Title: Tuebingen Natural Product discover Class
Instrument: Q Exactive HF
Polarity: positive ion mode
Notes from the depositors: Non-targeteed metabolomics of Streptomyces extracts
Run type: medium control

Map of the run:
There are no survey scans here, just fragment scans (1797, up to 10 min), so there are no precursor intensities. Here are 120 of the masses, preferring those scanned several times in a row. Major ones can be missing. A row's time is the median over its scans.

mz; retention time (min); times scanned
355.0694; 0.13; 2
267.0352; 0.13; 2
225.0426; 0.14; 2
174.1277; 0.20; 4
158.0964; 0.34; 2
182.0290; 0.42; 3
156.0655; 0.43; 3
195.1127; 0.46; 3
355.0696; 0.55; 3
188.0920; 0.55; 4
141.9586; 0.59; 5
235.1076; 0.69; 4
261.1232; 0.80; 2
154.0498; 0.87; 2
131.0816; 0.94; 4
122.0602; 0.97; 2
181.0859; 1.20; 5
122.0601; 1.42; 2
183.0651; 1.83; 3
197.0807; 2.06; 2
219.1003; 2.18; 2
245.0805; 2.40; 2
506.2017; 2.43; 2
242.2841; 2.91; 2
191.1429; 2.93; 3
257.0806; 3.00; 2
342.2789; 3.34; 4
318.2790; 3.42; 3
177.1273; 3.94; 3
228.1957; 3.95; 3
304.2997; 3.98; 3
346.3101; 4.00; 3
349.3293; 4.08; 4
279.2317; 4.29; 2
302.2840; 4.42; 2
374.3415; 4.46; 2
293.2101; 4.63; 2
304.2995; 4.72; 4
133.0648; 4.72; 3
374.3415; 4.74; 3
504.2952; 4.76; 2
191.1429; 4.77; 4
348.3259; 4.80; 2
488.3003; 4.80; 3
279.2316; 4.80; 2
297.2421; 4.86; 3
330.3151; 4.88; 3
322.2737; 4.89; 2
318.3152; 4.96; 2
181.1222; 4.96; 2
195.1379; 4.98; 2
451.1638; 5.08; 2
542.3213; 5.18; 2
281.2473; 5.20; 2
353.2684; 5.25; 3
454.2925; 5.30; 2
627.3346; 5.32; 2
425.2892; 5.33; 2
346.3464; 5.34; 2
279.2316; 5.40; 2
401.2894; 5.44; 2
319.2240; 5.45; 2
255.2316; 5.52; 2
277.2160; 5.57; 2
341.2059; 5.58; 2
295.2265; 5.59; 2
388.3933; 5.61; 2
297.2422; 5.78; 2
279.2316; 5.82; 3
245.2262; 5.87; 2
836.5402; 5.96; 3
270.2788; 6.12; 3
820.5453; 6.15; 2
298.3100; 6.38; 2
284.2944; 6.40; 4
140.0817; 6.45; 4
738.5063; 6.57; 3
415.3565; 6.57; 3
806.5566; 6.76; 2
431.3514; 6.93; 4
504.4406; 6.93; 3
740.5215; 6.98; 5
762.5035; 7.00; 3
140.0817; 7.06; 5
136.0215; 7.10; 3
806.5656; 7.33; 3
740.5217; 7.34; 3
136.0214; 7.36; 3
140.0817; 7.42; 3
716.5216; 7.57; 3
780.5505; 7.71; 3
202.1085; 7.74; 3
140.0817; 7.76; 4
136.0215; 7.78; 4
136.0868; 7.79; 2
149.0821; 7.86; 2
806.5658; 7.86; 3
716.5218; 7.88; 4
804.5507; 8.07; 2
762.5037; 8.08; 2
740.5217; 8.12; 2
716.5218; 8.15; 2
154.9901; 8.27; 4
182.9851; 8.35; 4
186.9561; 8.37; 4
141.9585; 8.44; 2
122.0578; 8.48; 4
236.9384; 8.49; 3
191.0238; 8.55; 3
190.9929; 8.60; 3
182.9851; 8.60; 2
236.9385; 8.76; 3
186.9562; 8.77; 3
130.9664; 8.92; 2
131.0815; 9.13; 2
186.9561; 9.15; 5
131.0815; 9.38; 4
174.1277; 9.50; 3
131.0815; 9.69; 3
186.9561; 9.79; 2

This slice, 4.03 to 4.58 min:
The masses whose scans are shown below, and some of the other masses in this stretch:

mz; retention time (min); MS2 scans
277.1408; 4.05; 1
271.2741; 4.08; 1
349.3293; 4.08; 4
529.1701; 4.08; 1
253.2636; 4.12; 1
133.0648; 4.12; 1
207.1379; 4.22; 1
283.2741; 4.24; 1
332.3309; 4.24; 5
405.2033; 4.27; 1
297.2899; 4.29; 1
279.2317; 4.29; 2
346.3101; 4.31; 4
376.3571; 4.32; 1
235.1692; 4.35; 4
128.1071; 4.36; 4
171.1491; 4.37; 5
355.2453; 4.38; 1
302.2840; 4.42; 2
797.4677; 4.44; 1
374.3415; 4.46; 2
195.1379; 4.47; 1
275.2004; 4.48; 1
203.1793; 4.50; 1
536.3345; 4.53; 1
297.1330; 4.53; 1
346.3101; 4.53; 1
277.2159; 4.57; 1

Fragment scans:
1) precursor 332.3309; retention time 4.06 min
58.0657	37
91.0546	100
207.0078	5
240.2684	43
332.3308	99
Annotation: Benzyl-dimethyl-tetradecylammonium, CCCCCCCCCCCCCC[N+](C)(C)Cc1ccccc1 or a close isomer (C23H42N, [M]+). Estimated probability 0.97. Likely class: Benzene and substituted derivatives.
Assigned peaks:
  332.3308: C23H42N+ (precursor)
  240.2684: C16H34N+ loss of C7H8
  91.0546: C7H7+
  58.0657: C3H8N+

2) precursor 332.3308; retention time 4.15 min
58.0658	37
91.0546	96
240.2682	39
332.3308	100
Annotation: Benzyl-dimethyl-tetradecylammonium, CCCCCCCCCCCCCC[N+](C)(C)Cc1ccccc1 or a close isomer (C23H42N, [M]+). Estimated probability 0.97. Likely class: Benzene and substituted derivatives.
Assigned peaks:
  332.3308: C23H42N+ (precursor)
  240.2682: C16H34N+ loss of C7H8
  91.0546: C7H7+
  58.0658: C3H8N+

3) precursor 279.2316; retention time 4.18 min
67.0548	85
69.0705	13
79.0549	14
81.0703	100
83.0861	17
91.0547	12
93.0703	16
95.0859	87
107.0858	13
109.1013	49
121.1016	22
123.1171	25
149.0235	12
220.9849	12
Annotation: Composition C18H31O2+; not identified further. Estimated probability 1.00. Likely class: Fatty Acyls.
Assigned peaks:
  123.1171: C9H15+
  121.1016: C9H13+
  109.1013: C8H13+
  107.0858: C8H11+
  95.0859: C7H11+
  93.0703: C7H9+
  91.0547: C7H7+
  83.0861: C6H11+
  81.0703: C6H9+
  79.0549: C6H7+
  69.0705: C5H9+
  67.0548: C5H7+

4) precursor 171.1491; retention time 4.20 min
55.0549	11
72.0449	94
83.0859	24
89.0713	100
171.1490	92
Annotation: Likely formula C9H18N2O ([M+H]+, ion C9H19N2O+). Estimated probability 0.91.
Chance of each structure for C9H18N2O [M+H]+:
  0.28 3-Cyclohexyl-1,1-dimethylurea, CN(C)C(=O)NC1CCCCC1
  0.72 something else
Assigned peaks:
  171.1490: C9H19N2O+ (precursor)
  89.0713: C3H9N2O+ loss of C6H10
  83.0859: C6H11+ loss of C3H8N2O
  72.0449: C3H6NO+ loss of C6H13N
  55.0549: C4H7+

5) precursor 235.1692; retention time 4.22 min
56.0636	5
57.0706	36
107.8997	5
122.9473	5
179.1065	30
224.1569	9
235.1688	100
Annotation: Likely formula C15H22O2 ([M+H]+, ion C15H23O2+). Estimated probability 0.96.
Chance of each structure for C15H22O2 [M+H]+:
  0.46 3,5-Ditert-butyl-4-hydroxybenzaldehyde, CC(C)(C)c1cc(C=O)cc(C(C)(C)C)c1O
  0.04 3,5-Di-tert-butylsalicylaldehyde, CC(C)(C)c1cc(C=O)c(O)c(C(C)(C)C)c1
  0.50 something else
Assigned peaks:
  235.1688: C15H23O2+ (precursor)
  179.1065: C11H15O2+ loss of C4H8
  57.0706: C4H9+

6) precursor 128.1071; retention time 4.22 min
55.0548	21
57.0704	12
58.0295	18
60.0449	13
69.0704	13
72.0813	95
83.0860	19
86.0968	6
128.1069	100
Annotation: Composition C7H14NO+; not identified further. Estimated probability 0.97.
Assigned peaks:
  128.1069: C7H14NO+ (precursor)
  86.0968: C5H12N+ loss of C2H2O
  83.0860: C6H11+ loss of CH3NO
  72.0813: C4H10N+ loss of C3H4O
  69.0704: C5H9+ loss of C2H5NO
  60.0449: C2H6NO+ loss of C5H8
  58.0295: C2H4NO+ loss of C5H10
  57.0704: C4H9+ loss of C3H5NO
  55.0548: C4H7+ loss of C3H7NO

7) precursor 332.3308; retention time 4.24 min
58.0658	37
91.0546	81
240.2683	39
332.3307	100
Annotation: Benzyl-dimethyl-tetradecylammonium, CCCCCCCCCCCCCC[N+](C)(C)Cc1ccccc1 or a close isomer (C23H42N, [M]+). Estimated probability 0.97. Likely class: Benzene and substituted derivatives.
Assigned peaks:
  332.3307: C23H42N+ (precursor)
  240.2683: C16H34N+ loss of C7H8
  91.0546: C7H7+
  58.0658: C3H8N+

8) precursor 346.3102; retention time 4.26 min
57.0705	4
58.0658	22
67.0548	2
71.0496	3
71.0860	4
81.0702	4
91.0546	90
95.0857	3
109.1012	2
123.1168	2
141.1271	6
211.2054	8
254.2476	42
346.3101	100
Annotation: Likely formula C23H40NO ([M]+, ion C23H40NO+). Estimated probability 0.87. Likely class: Benzene and substituted derivatives.
Chance of each structure for C23H40NO [M]+:
  0.06 CC(=O)CCCCCCCCCCCC[N+](C)(C)Cc1ccccc1
  0.04 CCCCCCCCCCCC(=O)CC[N+](C)(C)Cc1ccccc1 (in silico)
  0.03 CCCCCCCCC(=O)CCCCC[N+](C)(C)Cc1ccccc1 (in silico)
  0.87 something else
Assigned peaks:
  346.3101: C23H40NO+ (precursor)
  254.2476: C16H32NO+ loss of C7H8
  211.2054: C14H27O+
  141.1271: C9H17O+
  91.0546: C7H7+
  81.0702: C6H9+
  71.0860: C5H11+
  58.0658: C3H8N+
  57.0705: C4H9+

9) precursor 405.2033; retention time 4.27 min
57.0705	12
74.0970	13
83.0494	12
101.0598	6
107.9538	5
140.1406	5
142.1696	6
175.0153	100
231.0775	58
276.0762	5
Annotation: Low-mass fragments fit 101.0598 C5H9O2+, 83.0494 C5H7O+, 74.0970 C4H12N+. Formula: undetermined. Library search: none.

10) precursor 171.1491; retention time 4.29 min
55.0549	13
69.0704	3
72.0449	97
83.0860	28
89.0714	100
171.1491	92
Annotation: Likely formula C9H18N2O ([M+H]+, ion C9H19N2O+). Estimated probability 0.91.
Chance of each structure for C9H18N2O [M+H]+:
  0.28 3-Cyclohexyl-1,1-dimethylurea, CN(C)C(=O)NC1CCCCC1
  0.72 something else
Assigned peaks:
  171.1491: C9H19N2O+ (precursor)
  89.0714: C3H9N2O+ loss of C6H10
  83.0860: C6H11+ loss of C3H8N2O
  72.0449: C3H6NO+ loss of C6H13N
  55.0549: C4H7+

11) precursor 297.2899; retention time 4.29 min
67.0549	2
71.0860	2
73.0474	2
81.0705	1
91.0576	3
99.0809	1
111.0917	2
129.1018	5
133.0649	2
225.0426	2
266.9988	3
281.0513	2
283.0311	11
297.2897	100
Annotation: Low-mass fragments fit 111.0917 C6H11N2+, 99.0809 C6H11O+, 81.0705 C6H9+, 71.0860 C5H11+. Formula: undetermined. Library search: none.

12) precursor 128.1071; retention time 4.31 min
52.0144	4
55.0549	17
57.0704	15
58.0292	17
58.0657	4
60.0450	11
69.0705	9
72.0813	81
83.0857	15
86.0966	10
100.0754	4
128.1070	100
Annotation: Composition C7H14NO+; not identified further. Estimated probability 0.97.
Assigned peaks:
  128.1070: C7H14NO+ (precursor)
  100.0754: C5H10NO+ loss of C2H4
  86.0966: C5H12N+ loss of C2H2O
  83.0857: C6H11+ loss of CH3NO
  72.0813: C4H10N+ loss of C3H4O
  69.0705: C5H9+ loss of C2H5NO
  60.0450: C2H6NO+ loss of C5H8
  58.0657: C3H8N+ loss of C4H6O
  58.0292: C2H4NO+ loss of C5H10
  57.0704: C4H9+ loss of C3H5NO
  55.0549: C4H7+ loss of C3H7NO

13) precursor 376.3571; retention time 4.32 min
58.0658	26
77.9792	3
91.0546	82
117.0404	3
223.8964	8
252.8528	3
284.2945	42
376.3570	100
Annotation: Likely formula C25H46NO ([M]+, ion C25H46NO+). Estimated probability 0.97. Likely class: Benzene and substituted derivatives.
Chance of each structure for C25H46NO [M]+:
  0.18 C[N+](C)(CCCCCCCCCCCCCCCCO)Cc1ccccc1 (in silico)
  0.82 something else
Assigned peaks:
  376.3570: C25H46NO+ (precursor)
  284.2945: C18H38NO+ loss of C7H8
  91.0546: C7H7+
  58.0658: C3H8N+

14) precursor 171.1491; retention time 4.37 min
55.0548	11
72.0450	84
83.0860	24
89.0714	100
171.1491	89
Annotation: Likely formula C9H18N2O ([M+H]+, ion C9H19N2O+). Estimated probability 0.91.
Chance of each structure for C9H18N2O [M+H]+:
  0.28 3-Cyclohexyl-1,1-dimethylurea, CN(C)C(=O)NC1CCCCC1
  0.72 something else
Assigned peaks:
  171.1491: C9H19N2O+ (precursor)
  89.0714: C3H9N2O+ loss of C6H10
  83.0860: C6H11+ loss of C3H8N2O
  72.0450: C3H6NO+ loss of C6H13N
  55.0548: C4H7+

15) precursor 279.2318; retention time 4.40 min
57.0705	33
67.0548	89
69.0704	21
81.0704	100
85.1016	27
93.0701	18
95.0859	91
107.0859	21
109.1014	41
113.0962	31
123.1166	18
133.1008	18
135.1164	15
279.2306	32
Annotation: Composition C18H31O2+; not identified further. Estimated probability 1.00. Likely class: Fatty Acyls.
Assigned peaks:
  279.2306: C18H31O2+ (precursor)
  135.1164: C10H15+
  133.1008: C10H13+
  123.1166: C9H15+
  113.0962: C7H13O+
  109.1014: C8H13+
  107.0859: C8H11+
  95.0859: C7H11+
  93.0701: C7H9+
  85.1016: C6H13+
  81.0704: C6H9+
  69.0704: C5H9+
  67.0548: C5H7+
  57.0705: C4H9+

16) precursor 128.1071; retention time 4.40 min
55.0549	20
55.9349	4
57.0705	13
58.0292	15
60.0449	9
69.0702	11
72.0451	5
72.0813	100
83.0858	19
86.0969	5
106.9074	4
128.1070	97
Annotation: Composition C7H14NO+; not identified further. Estimated probability 0.97.
Assigned peaks:
  128.1070: C7H14NO+ (precursor)
  86.0969: C5H12N+ loss of C2H2O
  83.0858: C6H11+ loss of CH3NO
  72.0813: C4H10N+ loss of C3H4O
  72.0451: C3H6NO+ loss of C4H8
  69.0702: C5H9+ loss of C2H5NO
  60.0449: C2H6NO+ loss of C5H8
  58.0292: C2H4NO+ loss of C5H10
  57.0705: C4H9+ loss of C3H5NO
  55.0549: C4H7+ loss of C3H7NO

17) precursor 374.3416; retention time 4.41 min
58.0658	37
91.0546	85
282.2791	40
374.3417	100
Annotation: Likely formula C25H44NO ([M]+, ion C25H44NO+). Estimated probability 0.97. Likely class: Benzene and substituted derivatives.
Chance of each structure for C25H44NO [M]+:
  0.16 benzyl-hexadecanoyl-dimethylazanium, CCCCCCCCCCCCCCCC(=O)[N+](C)(C)Cc1ccccc1
  0.14 CC(=O)CCCCCCCCCCCCCC[N+](C)(C)Cc1ccccc1 (in silico)
  0.70 something else
Assigned peaks:
  374.3417: C25H44NO+ (precursor)
  282.2791: C18H36NO+ loss of C7H8
  91.0546: C7H7+
  58.0658: C3H8N+

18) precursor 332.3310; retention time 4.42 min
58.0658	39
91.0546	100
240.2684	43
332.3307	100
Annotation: Benzyl-dimethyl-tetradecylammonium, CCCCCCCCCCCCCC[N+](C)(C)Cc1ccccc1 or a close isomer (C23H42N, [M]+). Estimated probability 0.97. Likely class: Benzene and substituted derivatives.
Assigned peaks:
  332.3307: C23H42N+ (precursor)
  240.2684: C16H34N+ loss of C7H8
  91.0546: C7H7+
  58.0658: C3H8N+

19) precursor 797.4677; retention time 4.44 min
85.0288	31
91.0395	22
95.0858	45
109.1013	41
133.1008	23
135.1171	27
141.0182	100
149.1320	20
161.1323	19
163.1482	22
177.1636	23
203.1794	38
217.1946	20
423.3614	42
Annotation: [M+H]+ of C42H68O14; a weak lead is Soyasaponin III, CC1(C)CC(O)C2(C)CCC3(C)C(=CCC4C5(C)CCC(OC6OC(C(=O)O)C(O)C(O)C6OC6OC(CO)C(O)C(O)C6O)C(C)(CO)C5CCC43C)C2C1 or something close to it. Estimated probability 0.52.
Chance of each structure for C42H68O14 [M+H]+:
  0.29 Soyasaponin III, CC1(C)CC(O)C2(C)CCC3(C)C(=CCC4C5(C)CCC(OC6OC(C(=O)O)C(O)C(O)C6OC6OC(CO)C(O)C(O)C6O)C(C)(CO)C5CCC43C)C2C1
  0.71 something else
Assigned peaks:
  217.1946: C16H25+
  203.1794: C15H23+
  177.1636: C13H21+
  163.1482: C12H19+
  161.1323: C12H17+
  149.1320: C11H17+
  141.0182: C6H5O4+
  135.1171: C10H15+
  133.1008: C10H13+
  109.1013: C8H13+
  95.0858: C7H11+
  91.0395: C3H7O3+
  85.0288: C4H5O2+

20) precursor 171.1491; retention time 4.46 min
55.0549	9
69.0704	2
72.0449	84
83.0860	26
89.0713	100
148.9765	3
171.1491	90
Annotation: Likely formula C9H18N2O ([M+H]+, ion C9H19N2O+). Estimated probability 0.91.
Chance of each structure for C9H18N2O [M+H]+:
  0.28 3-Cyclohexyl-1,1-dimethylurea, CN(C)C(=O)NC1CCCCC1
  0.72 something else
Assigned peaks:
  171.1491: C9H19N2O+ (precursor)
  89.0713: C3H9N2O+ loss of C6H10
  83.0860: C6H11+ loss of C3H8N2O
  72.0449: C3H6NO+ loss of C6H13N
  55.0549: C4H7+

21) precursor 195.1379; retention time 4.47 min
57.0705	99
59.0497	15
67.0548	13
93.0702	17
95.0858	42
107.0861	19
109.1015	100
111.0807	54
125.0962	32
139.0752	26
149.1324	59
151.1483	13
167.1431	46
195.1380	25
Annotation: Composition C12H19O2+; not identified further. Estimated probability 1.00.
Assigned peaks:
  195.1380: C12H19O2+ (precursor)
  167.1431: C11H19O+ loss of CO
  151.1483: C11H19+ loss of CO2
  149.1324: C11H17+ loss of CH2O2
  139.0752: C8H11O2+ loss of C4H8
  125.0962: C8H13O+ loss of C4H6O
  111.0807: C7H11O+ loss of C5H8O
  109.1015: C8H13+ loss of C4H6O2
  107.0861: C8H11+ loss of C4H8O2
  95.0858: C7H11+
  93.0702: C7H9+
  67.0548: C5H7+
  59.0497: C3H7O+
  57.0705: C4H9+

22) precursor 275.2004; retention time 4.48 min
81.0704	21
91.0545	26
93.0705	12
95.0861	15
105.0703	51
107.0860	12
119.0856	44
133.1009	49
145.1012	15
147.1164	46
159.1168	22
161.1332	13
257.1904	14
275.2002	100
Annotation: Composition C18H27O2+; not identified further. Estimated probability 1.00. Likely class: Fatty Acyls.
Assigned peaks:
  275.2002: C18H27O2+ (precursor)
  257.1904: C18H25O+ loss of H2O
  161.1332: C12H17+
  159.1168: C12H15+
  147.1164: C11H15+
  145.1012: C11H13+
  133.1009: C10H13+
  119.0856: C9H11+
  107.0860: C8H11+
  105.0703: C8H9+
  95.0861: C7H11+
  93.0705: C7H9+
  91.0545: C7H7+
  81.0704: C6H9+

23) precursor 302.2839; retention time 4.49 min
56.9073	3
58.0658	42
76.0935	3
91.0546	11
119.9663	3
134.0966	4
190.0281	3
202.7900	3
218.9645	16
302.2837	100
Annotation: Ion formula probably C21H36N+. Estimated probability 0.85.
Assigned peaks:
  302.2837: C21H36N+ (precursor)
  134.0966: C9H12N+
  91.0546: C7H7+
  58.0658: C3H8N+

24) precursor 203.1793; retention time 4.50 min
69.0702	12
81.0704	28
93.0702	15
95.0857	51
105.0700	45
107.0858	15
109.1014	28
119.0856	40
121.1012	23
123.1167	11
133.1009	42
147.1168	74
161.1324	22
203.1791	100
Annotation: Composition C15H23+; not identified further. Estimated probability 1.00.
Assigned peaks:
  203.1791: C15H23+ (precursor)
  161.1324: C12H17+ loss of C3H6
  147.1168: C11H15+ loss of C4H8
  133.1009: C10H13+ loss of C5H10
  123.1167: C9H15+ loss of C6H8
  121.1012: C9H13+ loss of C6H10
  119.0856: C9H11+ loss of C6H12
  109.1014: C8H13+ loss of C7H10
  107.0858: C8H11+ loss of C7H12
  105.0700: C8H9+ loss of C7H14
  95.0857: C7H11+
  93.0702: C7H9+
  81.0704: C6H9+
  69.0702: C5H9+

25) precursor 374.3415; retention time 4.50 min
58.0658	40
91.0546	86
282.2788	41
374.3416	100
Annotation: Likely formula C25H44NO ([M]+, ion C25H44NO+). Estimated probability 0.97. Likely class: Benzene and substituted derivatives.
Chance of each structure for C25H44NO [M]+:
  0.16 benzyl-hexadecanoyl-dimethylazanium, CCCCCCCCCCCCCCCC(=O)[N+](C)(C)Cc1ccccc1
  0.14 CC(=O)CCCCCCCCCCCCCC[N+](C)(C)Cc1ccccc1 (in silico)
  0.70 something else
Assigned peaks:
  374.3416: C25H44NO+ (precursor)
  282.2788: C18H36NO+ loss of C7H8
  91.0546: C7H7+
  58.0658: C3H8N+

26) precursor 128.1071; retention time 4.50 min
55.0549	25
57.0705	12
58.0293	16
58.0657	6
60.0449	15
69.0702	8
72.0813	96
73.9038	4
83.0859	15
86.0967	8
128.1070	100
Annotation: Composition C7H14NO+; not identified further. Estimated probability 0.97.
Assigned peaks:
  128.1070: C7H14NO+ (precursor)
  86.0967: C5H12N+ loss of C2H2O
  83.0859: C6H11+ loss of CH3NO
  72.0813: C4H10N+ loss of C3H4O
  69.0702: C5H9+ loss of C2H5NO
  60.0449: C2H6NO+ loss of C5H8
  58.0657: C3H8N+ loss of C4H6O
  58.0293: C2H4NO+ loss of C5H10
  57.0705: C4H9+ loss of C3H5NO
  55.0549: C4H7+ loss of C3H7NO

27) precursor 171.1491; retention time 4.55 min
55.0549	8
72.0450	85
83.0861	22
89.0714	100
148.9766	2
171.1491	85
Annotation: Likely formula C9H18N2O ([M+H]+, ion C9H19N2O+). Estimated probability 0.91.
Chance of each structure for C9H18N2O [M+H]+:
  0.28 3-Cyclohexyl-1,1-dimethylurea, CN(C)C(=O)NC1CCCCC1
  0.72 something else
Assigned peaks:
  171.1491: C9H19N2O+ (precursor)
  89.0714: C3H9N2O+ loss of C6H10
  83.0861: C6H11+ loss of C3H8N2O
  72.0450: C3H6NO+ loss of C6H13N
  55.0549: C4H7+

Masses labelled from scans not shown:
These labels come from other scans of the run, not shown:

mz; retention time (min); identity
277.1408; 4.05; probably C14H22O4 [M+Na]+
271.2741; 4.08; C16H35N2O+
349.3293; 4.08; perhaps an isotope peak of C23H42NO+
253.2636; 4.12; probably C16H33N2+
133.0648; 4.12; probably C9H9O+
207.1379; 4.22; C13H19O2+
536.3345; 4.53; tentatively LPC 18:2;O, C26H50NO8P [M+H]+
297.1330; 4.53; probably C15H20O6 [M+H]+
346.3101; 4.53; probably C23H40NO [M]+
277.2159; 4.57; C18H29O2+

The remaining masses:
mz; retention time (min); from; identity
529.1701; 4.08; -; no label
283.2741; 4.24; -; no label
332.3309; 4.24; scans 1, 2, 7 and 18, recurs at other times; Benzyl-dimethyl-tetradecylammonium or an isomer, C23H42N [M]+, usually a lab contaminant (perhaps background, or a peak's tail)
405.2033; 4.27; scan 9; no label
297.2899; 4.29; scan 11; no label
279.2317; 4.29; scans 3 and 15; C18H31O2+
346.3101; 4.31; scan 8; probably C23H40NO [M]+
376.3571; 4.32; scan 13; probably C25H46NO [M]+
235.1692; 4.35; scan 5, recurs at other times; probably C15H22O2 [M+H]+ (perhaps background, or a peak's tail)
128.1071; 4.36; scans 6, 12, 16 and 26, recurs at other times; C7H14NO+ (perhaps background, or a peak's tail)
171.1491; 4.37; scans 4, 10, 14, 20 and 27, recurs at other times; probably C9H18N2O [M+H]+ (perhaps background, or a peak's tail)
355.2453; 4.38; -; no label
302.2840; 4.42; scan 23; tentatively C21H36N+
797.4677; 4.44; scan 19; tentatively Soyasaponin III or an isomer, C42H68O14 [M+H]+
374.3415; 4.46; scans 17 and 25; probably C25H44NO [M]+
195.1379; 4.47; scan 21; C12H19O2+
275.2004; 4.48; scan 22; C18H27O2+
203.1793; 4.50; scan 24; C15H23+